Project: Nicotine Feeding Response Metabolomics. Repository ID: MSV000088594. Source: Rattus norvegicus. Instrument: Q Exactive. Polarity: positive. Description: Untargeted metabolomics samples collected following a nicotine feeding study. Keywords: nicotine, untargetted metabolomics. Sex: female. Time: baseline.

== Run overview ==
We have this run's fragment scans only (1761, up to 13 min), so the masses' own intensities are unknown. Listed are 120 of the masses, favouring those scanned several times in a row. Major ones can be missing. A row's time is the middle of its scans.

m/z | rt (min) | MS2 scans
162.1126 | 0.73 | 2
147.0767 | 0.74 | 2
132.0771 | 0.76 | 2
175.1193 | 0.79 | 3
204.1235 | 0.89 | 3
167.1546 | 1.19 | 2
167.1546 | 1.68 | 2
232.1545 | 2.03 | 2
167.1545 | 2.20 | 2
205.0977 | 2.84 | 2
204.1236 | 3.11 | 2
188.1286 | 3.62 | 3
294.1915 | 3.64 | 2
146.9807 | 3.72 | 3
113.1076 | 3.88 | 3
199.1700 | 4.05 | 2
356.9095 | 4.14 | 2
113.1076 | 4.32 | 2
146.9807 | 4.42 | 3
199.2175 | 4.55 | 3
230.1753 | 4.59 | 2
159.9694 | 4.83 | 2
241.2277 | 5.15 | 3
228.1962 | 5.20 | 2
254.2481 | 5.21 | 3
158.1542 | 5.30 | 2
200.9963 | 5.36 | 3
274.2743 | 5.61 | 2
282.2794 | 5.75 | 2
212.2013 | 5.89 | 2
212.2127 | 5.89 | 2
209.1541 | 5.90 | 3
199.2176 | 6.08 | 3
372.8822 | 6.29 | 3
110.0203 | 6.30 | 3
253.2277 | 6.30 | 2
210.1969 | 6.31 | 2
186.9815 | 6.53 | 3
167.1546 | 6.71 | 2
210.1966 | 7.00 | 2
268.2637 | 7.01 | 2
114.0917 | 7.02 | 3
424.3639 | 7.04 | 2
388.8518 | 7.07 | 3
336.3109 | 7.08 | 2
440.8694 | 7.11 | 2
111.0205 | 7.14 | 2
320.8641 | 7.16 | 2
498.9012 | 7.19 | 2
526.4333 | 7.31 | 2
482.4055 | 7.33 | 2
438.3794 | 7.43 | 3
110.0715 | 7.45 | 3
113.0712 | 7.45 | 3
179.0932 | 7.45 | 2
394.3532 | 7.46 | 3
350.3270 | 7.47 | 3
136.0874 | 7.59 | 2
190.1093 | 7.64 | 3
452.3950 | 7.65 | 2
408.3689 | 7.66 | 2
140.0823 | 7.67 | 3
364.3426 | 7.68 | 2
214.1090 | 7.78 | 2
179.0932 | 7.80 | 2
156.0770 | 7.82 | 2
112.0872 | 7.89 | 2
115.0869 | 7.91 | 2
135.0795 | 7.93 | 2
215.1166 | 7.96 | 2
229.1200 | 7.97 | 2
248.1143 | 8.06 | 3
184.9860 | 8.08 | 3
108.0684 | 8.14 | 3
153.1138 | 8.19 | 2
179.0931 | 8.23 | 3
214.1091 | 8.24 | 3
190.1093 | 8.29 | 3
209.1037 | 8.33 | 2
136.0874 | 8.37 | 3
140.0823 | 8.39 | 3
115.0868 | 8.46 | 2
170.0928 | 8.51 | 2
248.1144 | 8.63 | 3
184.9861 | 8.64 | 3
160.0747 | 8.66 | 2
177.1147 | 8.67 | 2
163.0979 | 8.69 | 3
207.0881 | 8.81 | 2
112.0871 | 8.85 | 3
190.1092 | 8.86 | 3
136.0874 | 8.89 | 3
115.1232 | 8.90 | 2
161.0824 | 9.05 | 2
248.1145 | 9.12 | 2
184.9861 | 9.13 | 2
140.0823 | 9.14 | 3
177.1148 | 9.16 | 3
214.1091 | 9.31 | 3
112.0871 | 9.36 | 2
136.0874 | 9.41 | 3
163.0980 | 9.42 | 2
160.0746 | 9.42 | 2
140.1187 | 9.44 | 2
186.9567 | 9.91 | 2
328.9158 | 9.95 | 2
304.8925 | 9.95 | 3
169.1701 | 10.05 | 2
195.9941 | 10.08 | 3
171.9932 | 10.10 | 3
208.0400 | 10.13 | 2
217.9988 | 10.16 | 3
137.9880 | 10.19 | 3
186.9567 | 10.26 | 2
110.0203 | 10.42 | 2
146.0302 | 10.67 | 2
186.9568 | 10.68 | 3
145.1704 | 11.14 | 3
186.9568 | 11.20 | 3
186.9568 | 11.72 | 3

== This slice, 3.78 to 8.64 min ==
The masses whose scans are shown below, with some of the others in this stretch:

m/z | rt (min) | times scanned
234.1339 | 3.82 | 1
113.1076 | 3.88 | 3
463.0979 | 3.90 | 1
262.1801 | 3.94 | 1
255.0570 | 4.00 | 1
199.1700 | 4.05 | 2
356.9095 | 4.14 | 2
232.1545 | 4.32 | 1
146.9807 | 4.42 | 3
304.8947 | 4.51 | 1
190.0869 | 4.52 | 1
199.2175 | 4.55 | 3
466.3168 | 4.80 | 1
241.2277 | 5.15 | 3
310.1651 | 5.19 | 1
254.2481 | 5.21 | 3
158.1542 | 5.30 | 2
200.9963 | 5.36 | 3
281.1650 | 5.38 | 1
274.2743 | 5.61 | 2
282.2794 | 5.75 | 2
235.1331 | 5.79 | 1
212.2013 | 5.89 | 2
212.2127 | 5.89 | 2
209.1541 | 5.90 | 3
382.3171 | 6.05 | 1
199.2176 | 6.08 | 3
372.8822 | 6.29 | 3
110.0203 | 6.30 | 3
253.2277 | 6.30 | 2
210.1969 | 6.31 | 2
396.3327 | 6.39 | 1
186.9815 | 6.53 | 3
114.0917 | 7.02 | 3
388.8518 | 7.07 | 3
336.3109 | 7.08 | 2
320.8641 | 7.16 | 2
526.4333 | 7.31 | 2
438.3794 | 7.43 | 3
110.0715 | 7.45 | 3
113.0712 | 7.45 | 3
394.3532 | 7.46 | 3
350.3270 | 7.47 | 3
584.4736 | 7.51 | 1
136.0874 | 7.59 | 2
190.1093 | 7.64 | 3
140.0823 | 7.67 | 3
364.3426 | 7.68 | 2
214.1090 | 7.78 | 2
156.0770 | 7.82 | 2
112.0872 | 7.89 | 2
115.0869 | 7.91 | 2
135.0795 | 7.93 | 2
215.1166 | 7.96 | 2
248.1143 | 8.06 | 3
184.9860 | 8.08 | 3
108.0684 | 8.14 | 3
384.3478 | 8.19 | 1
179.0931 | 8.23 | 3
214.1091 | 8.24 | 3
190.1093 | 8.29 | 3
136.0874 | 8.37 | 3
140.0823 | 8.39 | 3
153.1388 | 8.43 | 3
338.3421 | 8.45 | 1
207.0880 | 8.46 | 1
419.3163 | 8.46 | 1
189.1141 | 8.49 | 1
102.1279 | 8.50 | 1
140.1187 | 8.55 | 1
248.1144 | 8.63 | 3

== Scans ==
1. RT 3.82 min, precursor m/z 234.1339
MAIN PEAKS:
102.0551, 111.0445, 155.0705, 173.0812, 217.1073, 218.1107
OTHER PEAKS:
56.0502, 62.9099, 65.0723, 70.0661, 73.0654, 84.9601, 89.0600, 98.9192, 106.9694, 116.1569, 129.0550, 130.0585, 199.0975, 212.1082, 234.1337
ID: Ion formula C10H20NO5+; adduct and structure open.
Fragment ions: 234.1337 C10H20NO5+ (precursor) | 217.1073 C10H17O5+ (NH3 lost) | 199.0975 C10H15O4+ (H2O + NH3 lost) | 173.0812 C8H13O4+ (C2H7NO lost) | 155.0705 C8H11O3+ | 129.0550 C6H9O3+ | 111.0445 C6H7O2+ | 89.0600 C4H9O2+ | 73.0654 C4H9O+

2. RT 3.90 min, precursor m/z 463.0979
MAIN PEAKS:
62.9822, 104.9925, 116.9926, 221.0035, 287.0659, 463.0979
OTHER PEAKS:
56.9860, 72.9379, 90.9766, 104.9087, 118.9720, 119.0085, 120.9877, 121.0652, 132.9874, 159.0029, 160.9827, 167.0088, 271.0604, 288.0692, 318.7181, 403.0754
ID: Neutral losses: C6H8O6 to 287.0659. Fragments with one fitting formula: 121.0652 C8H9O+.

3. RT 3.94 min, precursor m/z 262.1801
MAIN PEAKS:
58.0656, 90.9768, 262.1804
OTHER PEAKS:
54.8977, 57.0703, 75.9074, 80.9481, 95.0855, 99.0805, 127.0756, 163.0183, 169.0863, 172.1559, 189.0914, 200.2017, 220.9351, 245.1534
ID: Ion formula C16H24NO2+; adduct and structure open.

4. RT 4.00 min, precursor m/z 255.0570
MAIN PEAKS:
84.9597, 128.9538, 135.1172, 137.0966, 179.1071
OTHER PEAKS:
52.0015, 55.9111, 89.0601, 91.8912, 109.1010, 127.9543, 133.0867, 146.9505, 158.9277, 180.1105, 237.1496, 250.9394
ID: Not annotated.

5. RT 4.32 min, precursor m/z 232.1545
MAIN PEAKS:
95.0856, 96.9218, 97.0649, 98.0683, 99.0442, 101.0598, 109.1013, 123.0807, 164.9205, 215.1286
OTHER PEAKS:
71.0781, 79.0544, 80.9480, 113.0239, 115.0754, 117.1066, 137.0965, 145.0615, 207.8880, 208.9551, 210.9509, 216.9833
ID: Ion C11H22NO4+, likely [M+NH4]+ of C11H18O4; structure open.
Fragment ions: 215.1286 C11H19O4+ (NH3 lost) | 137.0965 C9H13O+ | 123.0807 C8H11O+ | 115.0754 C6H11O2+ | 113.0239 C5H5O3+ | 109.1013 C8H13+ | 101.0598 C5H9O2+ | 99.0442 C5H7O2+ | 97.0649 C6H9O+ | 95.0856 C7H11+ | 79.0544 C6H7+

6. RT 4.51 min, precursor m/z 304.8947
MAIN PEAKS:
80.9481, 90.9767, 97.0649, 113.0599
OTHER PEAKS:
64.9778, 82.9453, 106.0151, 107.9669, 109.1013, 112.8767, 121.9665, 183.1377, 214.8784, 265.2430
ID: Likely inorganic or metal-containing ion.

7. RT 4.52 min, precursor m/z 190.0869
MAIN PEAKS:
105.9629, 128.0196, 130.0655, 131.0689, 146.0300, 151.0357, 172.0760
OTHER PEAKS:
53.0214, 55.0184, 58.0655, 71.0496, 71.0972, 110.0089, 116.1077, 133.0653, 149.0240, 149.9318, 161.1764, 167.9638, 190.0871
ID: Ion formula C11H12NO2+; adduct and structure open. Much of the strong signal is not assigned to this ion.

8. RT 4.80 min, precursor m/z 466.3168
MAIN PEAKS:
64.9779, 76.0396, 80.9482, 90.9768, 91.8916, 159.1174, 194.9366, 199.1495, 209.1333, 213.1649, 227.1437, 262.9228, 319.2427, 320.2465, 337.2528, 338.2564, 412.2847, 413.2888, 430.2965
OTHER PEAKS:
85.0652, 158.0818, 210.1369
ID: [M+H]+ of C26H43NO6. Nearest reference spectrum glycocholic acid, C1CC(O)CC2CC(O)C3C(CC(O)C4(C)C(C(C)CCC(=O)NCC(=O)O)CCC34)C12C; the fit is partial, so an isomer is as likely. Class: Steroids and steroid derivatives.
Fragment ions: 430.2965 C26H40NO4+ (2 H2O lost) | 412.2847 C26H38NO3+ (3 H2O lost) | 337.2528 C24H33O+ | 319.2427 C24H31+ | 227.1437 C16H19O+ | 213.1649 C16H21+ | 209.1333 C16H17+ | 199.1495 C15H19+ | 159.1174 C12H15+ | 158.0818 C7H12NO3+ | 76.0396 C2H6NO2+

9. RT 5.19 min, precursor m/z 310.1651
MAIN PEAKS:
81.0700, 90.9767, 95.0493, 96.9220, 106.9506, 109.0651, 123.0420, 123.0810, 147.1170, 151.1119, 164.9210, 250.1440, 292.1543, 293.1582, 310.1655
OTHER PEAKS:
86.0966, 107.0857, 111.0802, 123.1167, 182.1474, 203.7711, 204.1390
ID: Ion formula C16H24NO5+; adduct and structure open.
Fragment ions: 310.1655 C16H24NO5+ (precursor) | 292.1543 C16H22NO4+ (H2O lost) | 250.1440 C14H20NO3+ (C2H4O2 lost) | 204.1390 C13H18NO+ | 151.1119 C10H15O+ | 147.1170 C11H15+ | 123.1167 C9H15+ | 123.0810 C8H11O+ | 111.0802 C7H11O+ | 109.0651 C7H9O+ | 107.0857 C8H11+ | 95.0493 C6H7O+ | 86.0966 C5H12N+ | 81.0700 C6H9+

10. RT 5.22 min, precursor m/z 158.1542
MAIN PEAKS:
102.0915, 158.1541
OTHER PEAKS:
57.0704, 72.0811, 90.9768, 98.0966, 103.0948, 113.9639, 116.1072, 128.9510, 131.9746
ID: Ion C9H20NO+, likely [M+H]+ of C9H19NO; structure open.
Fragment ions: 158.1541 C9H20NO+ (precursor) | 102.0915 C5H12NO+ (C4H8 lost) | 72.0811 C4H10N+ (C5H10O lost) | 57.0704 C4H9+

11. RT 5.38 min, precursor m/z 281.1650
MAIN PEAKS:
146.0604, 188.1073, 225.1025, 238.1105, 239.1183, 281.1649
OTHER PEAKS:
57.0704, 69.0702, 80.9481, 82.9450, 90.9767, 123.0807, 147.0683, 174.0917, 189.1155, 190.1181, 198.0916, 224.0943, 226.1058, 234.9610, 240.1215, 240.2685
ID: Tentative composition C18H21N2O+.
Fragment ions: 281.1649 C18H21N2O+ (precursor) | 239.1183 C15H15N2O+ (C3H6 lost) | 238.1105 C15H14N2O+• | 225.1025 C14H13N2O+ (C4H8 lost) | 224.0943 C14H12N2O+• | 189.1155 C12H15NO+• | 188.1073 C12H14NO+ (C6H7N lost) | 174.0917 C11H12NO+ | 146.0604 C9H8NO+ | 123.0807 C8H11O+ | 69.0702 C5H9+ | 57.0704 C4H9+

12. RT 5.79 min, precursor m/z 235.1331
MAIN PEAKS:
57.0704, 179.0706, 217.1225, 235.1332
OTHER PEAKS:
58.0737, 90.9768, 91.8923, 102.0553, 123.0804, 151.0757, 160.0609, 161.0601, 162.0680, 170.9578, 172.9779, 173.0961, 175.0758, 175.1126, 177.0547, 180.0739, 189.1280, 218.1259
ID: Ion formula C14H19O3+; adduct and structure open.
Fragment ions: 235.1332 C14H19O3+ (precursor) | 217.1225 C14H17O2+ (H2O lost) | 179.0706 C10H11O3+ (C4H8 lost) | 161.0601 C10H9O2+ (C4H10O lost) | 151.0757 C9H11O2+ (C5H8O lost) | 57.0704 C4H9+

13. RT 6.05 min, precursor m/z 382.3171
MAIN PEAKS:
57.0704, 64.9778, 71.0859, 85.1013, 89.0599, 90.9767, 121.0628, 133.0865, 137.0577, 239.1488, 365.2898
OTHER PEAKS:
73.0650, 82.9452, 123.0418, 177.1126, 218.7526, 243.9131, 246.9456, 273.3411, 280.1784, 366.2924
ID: Ion C19H44NO6+, likely [M+NH4]+ of C19H40O6; structure open. Likely class: Organooxygen compounds.
Candidates for C19H40O6 [M+NH4]+, with the chance of each: 3,6,9,12,15-Pentaoxatetracosan-1-ol, CCCCCCCCCOCCOCCOCCOCCOCCO (51%) | CCC(C)CCCCCOCCOCCOCCOCCOCCO (5%) | CC(C)CCCCCCOCCOCCOCCOCCOCCO (4%) | CCCCCC(C)CCOCCOCCOCCOCCOCCO (4%) | CCCCCCC(C)COCCOCCOCCOCCOCCO (3%) | something else (33%)
Fragment ions: 365.2898 C19H41O6+ (NH3 lost) | 239.1488 C10H23O6+ | 177.1126 C8H17O4+ | 133.0865 C6H13O3+ | 89.0599 C4H9O2+ | 85.1013 C6H13+ | 73.0650 C4H9O+ | 71.0859 C5H11+ | 57.0704 C4H9+

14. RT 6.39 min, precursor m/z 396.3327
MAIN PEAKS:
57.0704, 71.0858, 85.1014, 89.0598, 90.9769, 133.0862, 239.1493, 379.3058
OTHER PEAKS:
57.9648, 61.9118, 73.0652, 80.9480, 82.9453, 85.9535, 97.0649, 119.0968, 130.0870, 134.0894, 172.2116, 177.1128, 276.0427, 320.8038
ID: Ion C20H46NO6+, likely [M+NH4]+ of C20H42O6; structure open.
Candidates for C20H42O6 [M+NH4]+, with the chance of each: 2-[2-[2-[2-(2-decoxyethoxy)ethoxy]ethoxy]ethoxy]ethanol, CCCCCCCCCCOCCOCCOCCOCCOCCO (52%) | CCCCC(C)CCCCOCCOCCOCCOCCOCCO (6%) | CCCCCCC(C)CCOCCOCCOCCOCCOCCO (5%) | CC(C)CCCCCCCOCCOCCOCCOCCOCCO (4%) | CCCCCC(C)CCCOCCOCCOCCOCCOCCO (4%) | something else (29%)
Fragment ions: 379.3058 C20H43O6+ (NH3 lost) | 239.1493 C10H23O6+ | 177.1128 C8H17O4+ | 133.0862 C6H13O3+ | 97.0649 C6H9O+ | 89.0598 C4H9O2+ | 85.1014 C6H13+ | 73.0652 C4H9O+ | 71.0858 C5H11+ | 57.0704 C4H9+

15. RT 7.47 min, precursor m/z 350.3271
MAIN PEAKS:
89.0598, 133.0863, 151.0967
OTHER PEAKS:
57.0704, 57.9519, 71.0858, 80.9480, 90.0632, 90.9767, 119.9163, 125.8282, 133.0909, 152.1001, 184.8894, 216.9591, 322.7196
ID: Ion C19H44NO4+, likely [M+NH4]+ of C19H40O4; structure open. Likely class: Organooxygen compounds.
Candidates for C19H40O4 [M+NH4]+, with the chance of each: 2-[2-(2-tridecoxyethoxy)ethoxy]ethanol, CCCCCCCCCCCCCOCCOCCOCCO (50%) | 2-[2-(2-tridecan-2-yloxyethoxy)ethoxy]ethanol, CCCCCCCCCCCC(C)OCCOCCOCCO (9%) | something else (41%)
Fragment ions: 151.0967 C6H15O4+ | 71.0858 C5H11+ | 57.0704 C4H9+

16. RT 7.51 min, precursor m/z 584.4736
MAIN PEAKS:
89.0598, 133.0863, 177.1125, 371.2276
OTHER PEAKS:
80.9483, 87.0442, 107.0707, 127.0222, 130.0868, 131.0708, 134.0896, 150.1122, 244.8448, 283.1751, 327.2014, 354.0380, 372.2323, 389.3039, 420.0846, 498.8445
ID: Tentatively CCCCCCCCCCCCCCOCCOCCOCCOCCOCCOCCOCCOCCO or a related isomer (C30H62O9, [M+NH4]+).
Fragment ions: 371.2276 C16H35O9+ | 327.2014 C14H31O8+ | 177.1125 C8H17O4+ | 133.0863 C6H13O3+ | 89.0598 C4H9O2+

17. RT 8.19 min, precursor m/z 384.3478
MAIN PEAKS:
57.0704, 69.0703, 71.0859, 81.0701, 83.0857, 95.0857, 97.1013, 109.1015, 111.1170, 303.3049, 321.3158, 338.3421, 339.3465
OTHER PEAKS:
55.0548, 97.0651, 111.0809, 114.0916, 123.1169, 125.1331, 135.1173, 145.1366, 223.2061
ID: Ion C23H46NO3+, likely [M+H]+ of C23H45NO3; structure open.
Fragment ions: 338.3421 C22H44NO+ (CH2O2 lost) | 321.3158 C22H41O+ (CH5NO2 lost) | 303.3049 C22H39+ | 223.2061 C15H27O+ | 135.1173 C10H15+ | 125.1331 C9H17+ | 123.1169 C9H15+ | 114.0916 C6H12NO+ | 111.1170 C8H15+ | 111.0809 C7H11O+ | 109.1015 C8H13+ | 97.1013 C7H13+ | 97.0651 C6H9O+ | 95.0857 C7H11+ | 83.0857 C6H11+ | 81.0701 C6H9+ | 71.0859 C5H11+ | 69.0703 C5H9+ | 57.0704 C4H9+ | 55.0548 C4H7+

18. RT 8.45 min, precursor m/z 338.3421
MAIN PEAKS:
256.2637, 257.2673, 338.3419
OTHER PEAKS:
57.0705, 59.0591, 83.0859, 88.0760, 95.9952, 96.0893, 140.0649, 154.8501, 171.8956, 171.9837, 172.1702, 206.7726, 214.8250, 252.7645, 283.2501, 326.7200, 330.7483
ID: Tentative composition C22H44NO+. This scan alone may not settle the call.
Candidates for C22H43NO [M+H]+, with the chance of each: N-cyclohexylhexadecanamide, CCCCCCCCCCCCCCCC(=O)NC1CCCCC1 (28%) | something else (72%)
Fragment ions: 338.3419 C22H44NO+ (precursor) | 256.2637 C16H34NO+ (C6H10 lost) | 172.1702 C10H22NO+ | 88.0760 C4H10NO+ | 83.0859 C6H11+ | 57.0705 C4H9+

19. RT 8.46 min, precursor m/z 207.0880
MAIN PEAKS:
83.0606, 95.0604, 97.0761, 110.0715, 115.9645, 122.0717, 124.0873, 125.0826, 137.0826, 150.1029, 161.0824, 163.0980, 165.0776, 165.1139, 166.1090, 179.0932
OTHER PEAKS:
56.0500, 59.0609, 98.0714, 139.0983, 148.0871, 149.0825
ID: Ion formula C9H11N4O2+; adduct and structure open.
Fragment ions: 179.0932 C8H11N4O+ (CO lost) | 165.0776 C7H9N4O+ (C2H2O lost) | 163.0980 C8H11N4+ (CO2 lost) | 161.0824 C8H9N4+ (CH2O2 lost) | 149.0825 C7H9N4+ (C2H2O2 lost) | 148.0871 C8H10N3+ (CHNO2 lost) | 137.0826 C6H9N4+ (C3H2O2 lost) | 125.0826 C5H9N4+ (C4H2O2 lost) | 124.0873 C6H10N3+ (C3HNO2 lost) | 122.0717 C6H8N3+ (C3H3NO2 lost) | 110.0715 C5H8N3+ (C4H3NO2 lost) | 98.0714 C4H8N3+ | 97.0761 C5H9N2+ | 95.0604 C5H7N2+ | 83.0606 C4H7N2+ | 59.0609 C2H7N2+ | 56.0500 C3H6N+

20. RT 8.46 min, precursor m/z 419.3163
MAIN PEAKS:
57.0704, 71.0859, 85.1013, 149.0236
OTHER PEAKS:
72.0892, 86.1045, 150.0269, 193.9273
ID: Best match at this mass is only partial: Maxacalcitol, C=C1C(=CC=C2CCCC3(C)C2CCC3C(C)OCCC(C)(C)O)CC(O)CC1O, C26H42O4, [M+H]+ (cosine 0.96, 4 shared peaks). Ranked ion formulas (unconfirmed): C26H43O4+, score 0.90. If right, neutral C26H42O4, [M+H]+. If C26H43O4+: fragments: 149.0236 C8H5O3+, 85.1013 C6H13+, 71.0859 C5H11+, 57.0704 C4H9+.

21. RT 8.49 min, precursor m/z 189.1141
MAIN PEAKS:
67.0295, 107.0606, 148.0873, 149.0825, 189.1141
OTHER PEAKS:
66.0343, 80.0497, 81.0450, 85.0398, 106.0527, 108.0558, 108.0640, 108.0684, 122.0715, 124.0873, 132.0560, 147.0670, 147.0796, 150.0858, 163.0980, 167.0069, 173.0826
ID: Ion formula C10H13N4+; adduct and structure open. This scan alone may not settle the call.
Fragment ions: 189.1141 C10H13N4+ (precursor) | 173.0826 C9H9N4+ (CH4 lost) | 149.0825 C7H9N4+ (C3H4 lost) | 148.0873 C8H10N3+ (C2H3N lost) | 147.0670 C7H7N4+ (C3H6 lost) | 124.0873 C6H10N3+ (C4H3N lost) | 108.0558 C5H6N3+ (C5H7N lost) | 107.0606 C6H7N2+ (C4H6N2 lost) | 80.0497 C5H6N+ | 67.0295 C3H3N2+ | 66.0343 C4H4N+

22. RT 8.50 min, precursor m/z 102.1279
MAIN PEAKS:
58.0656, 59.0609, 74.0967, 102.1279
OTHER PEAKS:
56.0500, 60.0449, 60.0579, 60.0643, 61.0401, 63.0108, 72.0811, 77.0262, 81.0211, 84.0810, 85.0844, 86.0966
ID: Ion C6H16N+, likely [M+H]+ of C6H15N; structure open.

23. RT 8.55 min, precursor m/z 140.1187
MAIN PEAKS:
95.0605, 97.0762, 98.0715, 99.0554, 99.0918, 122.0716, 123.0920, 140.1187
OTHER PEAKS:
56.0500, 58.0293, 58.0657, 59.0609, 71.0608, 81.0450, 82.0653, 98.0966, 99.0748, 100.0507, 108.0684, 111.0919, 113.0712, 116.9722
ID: Ion C7H14N3+, likely [M+H]+ of C7H13N3; structure open.
Fragment ions: 140.1187 C7H14N3+ (precursor) | 123.0920 C7H11N2+ (NH3 lost) | 111.0919 C6H11N2+ (CH3N lost) | 99.0918 C5H11N2+ (C2H3N lost) | 98.0966 C6H12N+ (CH2N2 lost) | 98.0715 C4H8N3+ (C3H6 lost) | 97.0762 C5H9N2+ (C2H5N lost) | 95.0605 C5H7N2+ (C2H7N lost) | 82.0653 C5H8N+ (C2H6N2 lost) | 81.0450 C4H5N2+ (C3H9N lost) | 71.0608 C3H7N2+ (C4H7N lost) | 59.0609 C2H7N2+ (C5H7N lost) | 58.0657 C3H8N+ (C4H6N2 lost) | 56.0500 C3H6N+ (C4H8N2 lost)

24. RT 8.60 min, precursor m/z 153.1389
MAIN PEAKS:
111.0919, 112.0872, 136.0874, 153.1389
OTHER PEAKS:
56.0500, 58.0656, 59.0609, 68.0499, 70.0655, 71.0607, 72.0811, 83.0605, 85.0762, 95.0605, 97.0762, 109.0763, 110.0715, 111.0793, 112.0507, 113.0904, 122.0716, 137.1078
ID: Ion formula C9H17N2+; adduct and structure open. This scan alone may not settle the call.

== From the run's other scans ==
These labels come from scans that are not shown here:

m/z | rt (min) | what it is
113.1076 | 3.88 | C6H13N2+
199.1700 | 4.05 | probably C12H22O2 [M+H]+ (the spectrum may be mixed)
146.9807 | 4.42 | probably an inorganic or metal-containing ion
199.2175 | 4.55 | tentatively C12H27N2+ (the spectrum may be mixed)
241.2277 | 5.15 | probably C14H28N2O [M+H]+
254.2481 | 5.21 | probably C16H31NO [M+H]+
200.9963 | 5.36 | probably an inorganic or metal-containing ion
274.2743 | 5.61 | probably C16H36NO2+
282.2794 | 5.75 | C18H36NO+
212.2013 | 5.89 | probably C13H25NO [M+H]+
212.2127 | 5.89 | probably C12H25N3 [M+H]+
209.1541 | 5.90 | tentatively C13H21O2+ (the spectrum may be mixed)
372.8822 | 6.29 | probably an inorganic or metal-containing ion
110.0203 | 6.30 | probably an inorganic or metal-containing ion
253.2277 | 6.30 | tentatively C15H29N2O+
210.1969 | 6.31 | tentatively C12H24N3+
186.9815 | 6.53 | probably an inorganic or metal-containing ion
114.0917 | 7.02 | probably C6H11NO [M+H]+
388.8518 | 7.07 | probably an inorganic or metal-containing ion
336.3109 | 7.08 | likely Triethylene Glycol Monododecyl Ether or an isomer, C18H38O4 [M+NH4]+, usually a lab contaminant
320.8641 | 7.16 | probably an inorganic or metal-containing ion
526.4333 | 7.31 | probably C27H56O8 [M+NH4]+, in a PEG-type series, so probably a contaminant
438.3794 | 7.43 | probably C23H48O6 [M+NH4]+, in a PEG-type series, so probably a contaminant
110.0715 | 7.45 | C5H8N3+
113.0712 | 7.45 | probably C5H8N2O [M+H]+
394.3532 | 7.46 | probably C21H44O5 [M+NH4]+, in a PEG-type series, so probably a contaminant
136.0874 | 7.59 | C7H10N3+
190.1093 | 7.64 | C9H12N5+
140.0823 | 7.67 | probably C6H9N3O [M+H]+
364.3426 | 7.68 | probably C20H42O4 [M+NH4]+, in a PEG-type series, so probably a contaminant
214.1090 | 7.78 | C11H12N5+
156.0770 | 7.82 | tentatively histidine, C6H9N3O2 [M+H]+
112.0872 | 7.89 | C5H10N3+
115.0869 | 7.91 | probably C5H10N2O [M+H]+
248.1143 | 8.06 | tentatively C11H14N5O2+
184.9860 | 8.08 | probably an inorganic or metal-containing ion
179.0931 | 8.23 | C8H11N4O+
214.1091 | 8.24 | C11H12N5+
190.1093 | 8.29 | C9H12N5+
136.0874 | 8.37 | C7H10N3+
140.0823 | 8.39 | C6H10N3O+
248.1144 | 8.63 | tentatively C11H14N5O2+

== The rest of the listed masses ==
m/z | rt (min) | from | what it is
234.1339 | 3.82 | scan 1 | C10H20NO5+
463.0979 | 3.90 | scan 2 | unknown
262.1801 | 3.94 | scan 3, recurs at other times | probably C16H24NO2+ (perhaps background, or a peak's tail)
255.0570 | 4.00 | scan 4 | unknown
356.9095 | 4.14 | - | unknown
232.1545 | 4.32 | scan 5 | probably C11H18O4 [M+NH4]+
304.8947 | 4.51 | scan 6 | probably an inorganic or metal-containing ion
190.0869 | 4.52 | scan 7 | probably C11H12NO2+ (the spectrum may be mixed)
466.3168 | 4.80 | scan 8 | tentatively glycocholic acid or an isomer, C26H43NO6 [M+H]+
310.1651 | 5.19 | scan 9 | C16H24NO5+
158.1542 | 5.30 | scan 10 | probably C9H19NO [M+H]+
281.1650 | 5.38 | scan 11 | tentatively C18H21N2O+
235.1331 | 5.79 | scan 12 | C14H19O3+
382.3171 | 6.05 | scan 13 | probably C19H40O6 [M+NH4]+
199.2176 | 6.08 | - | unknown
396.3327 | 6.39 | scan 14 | probably C20H42O6 [M+NH4]+
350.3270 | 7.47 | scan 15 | probably C19H40O4 [M+NH4]+, in a PEG-type series, so probably a contaminant
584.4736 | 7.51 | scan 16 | tentatively CCCCCCCCCCCCCCOCCOCCOCCOCCOCCOCCOCCOCCO or an isomer, C30H62O9 [M+NH4]+, usually a lab contaminant
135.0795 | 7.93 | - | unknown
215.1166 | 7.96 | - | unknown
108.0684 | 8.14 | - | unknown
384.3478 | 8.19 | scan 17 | probably C23H45NO3 [M+H]+
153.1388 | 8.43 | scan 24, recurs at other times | probably C9H17N2+ (perhaps background, or a peak's tail)
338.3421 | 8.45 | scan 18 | tentatively C22H44NO+
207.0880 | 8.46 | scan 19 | C9H11N4O2+
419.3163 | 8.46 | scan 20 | unknown
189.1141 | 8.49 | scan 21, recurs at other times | probably C10H13N4+ (perhaps background, or a peak's tail)
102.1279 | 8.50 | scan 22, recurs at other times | probably C6H15N [M+H]+ (perhaps background, or a peak's tail)
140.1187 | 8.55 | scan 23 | probably C7H13N3 [M+H]+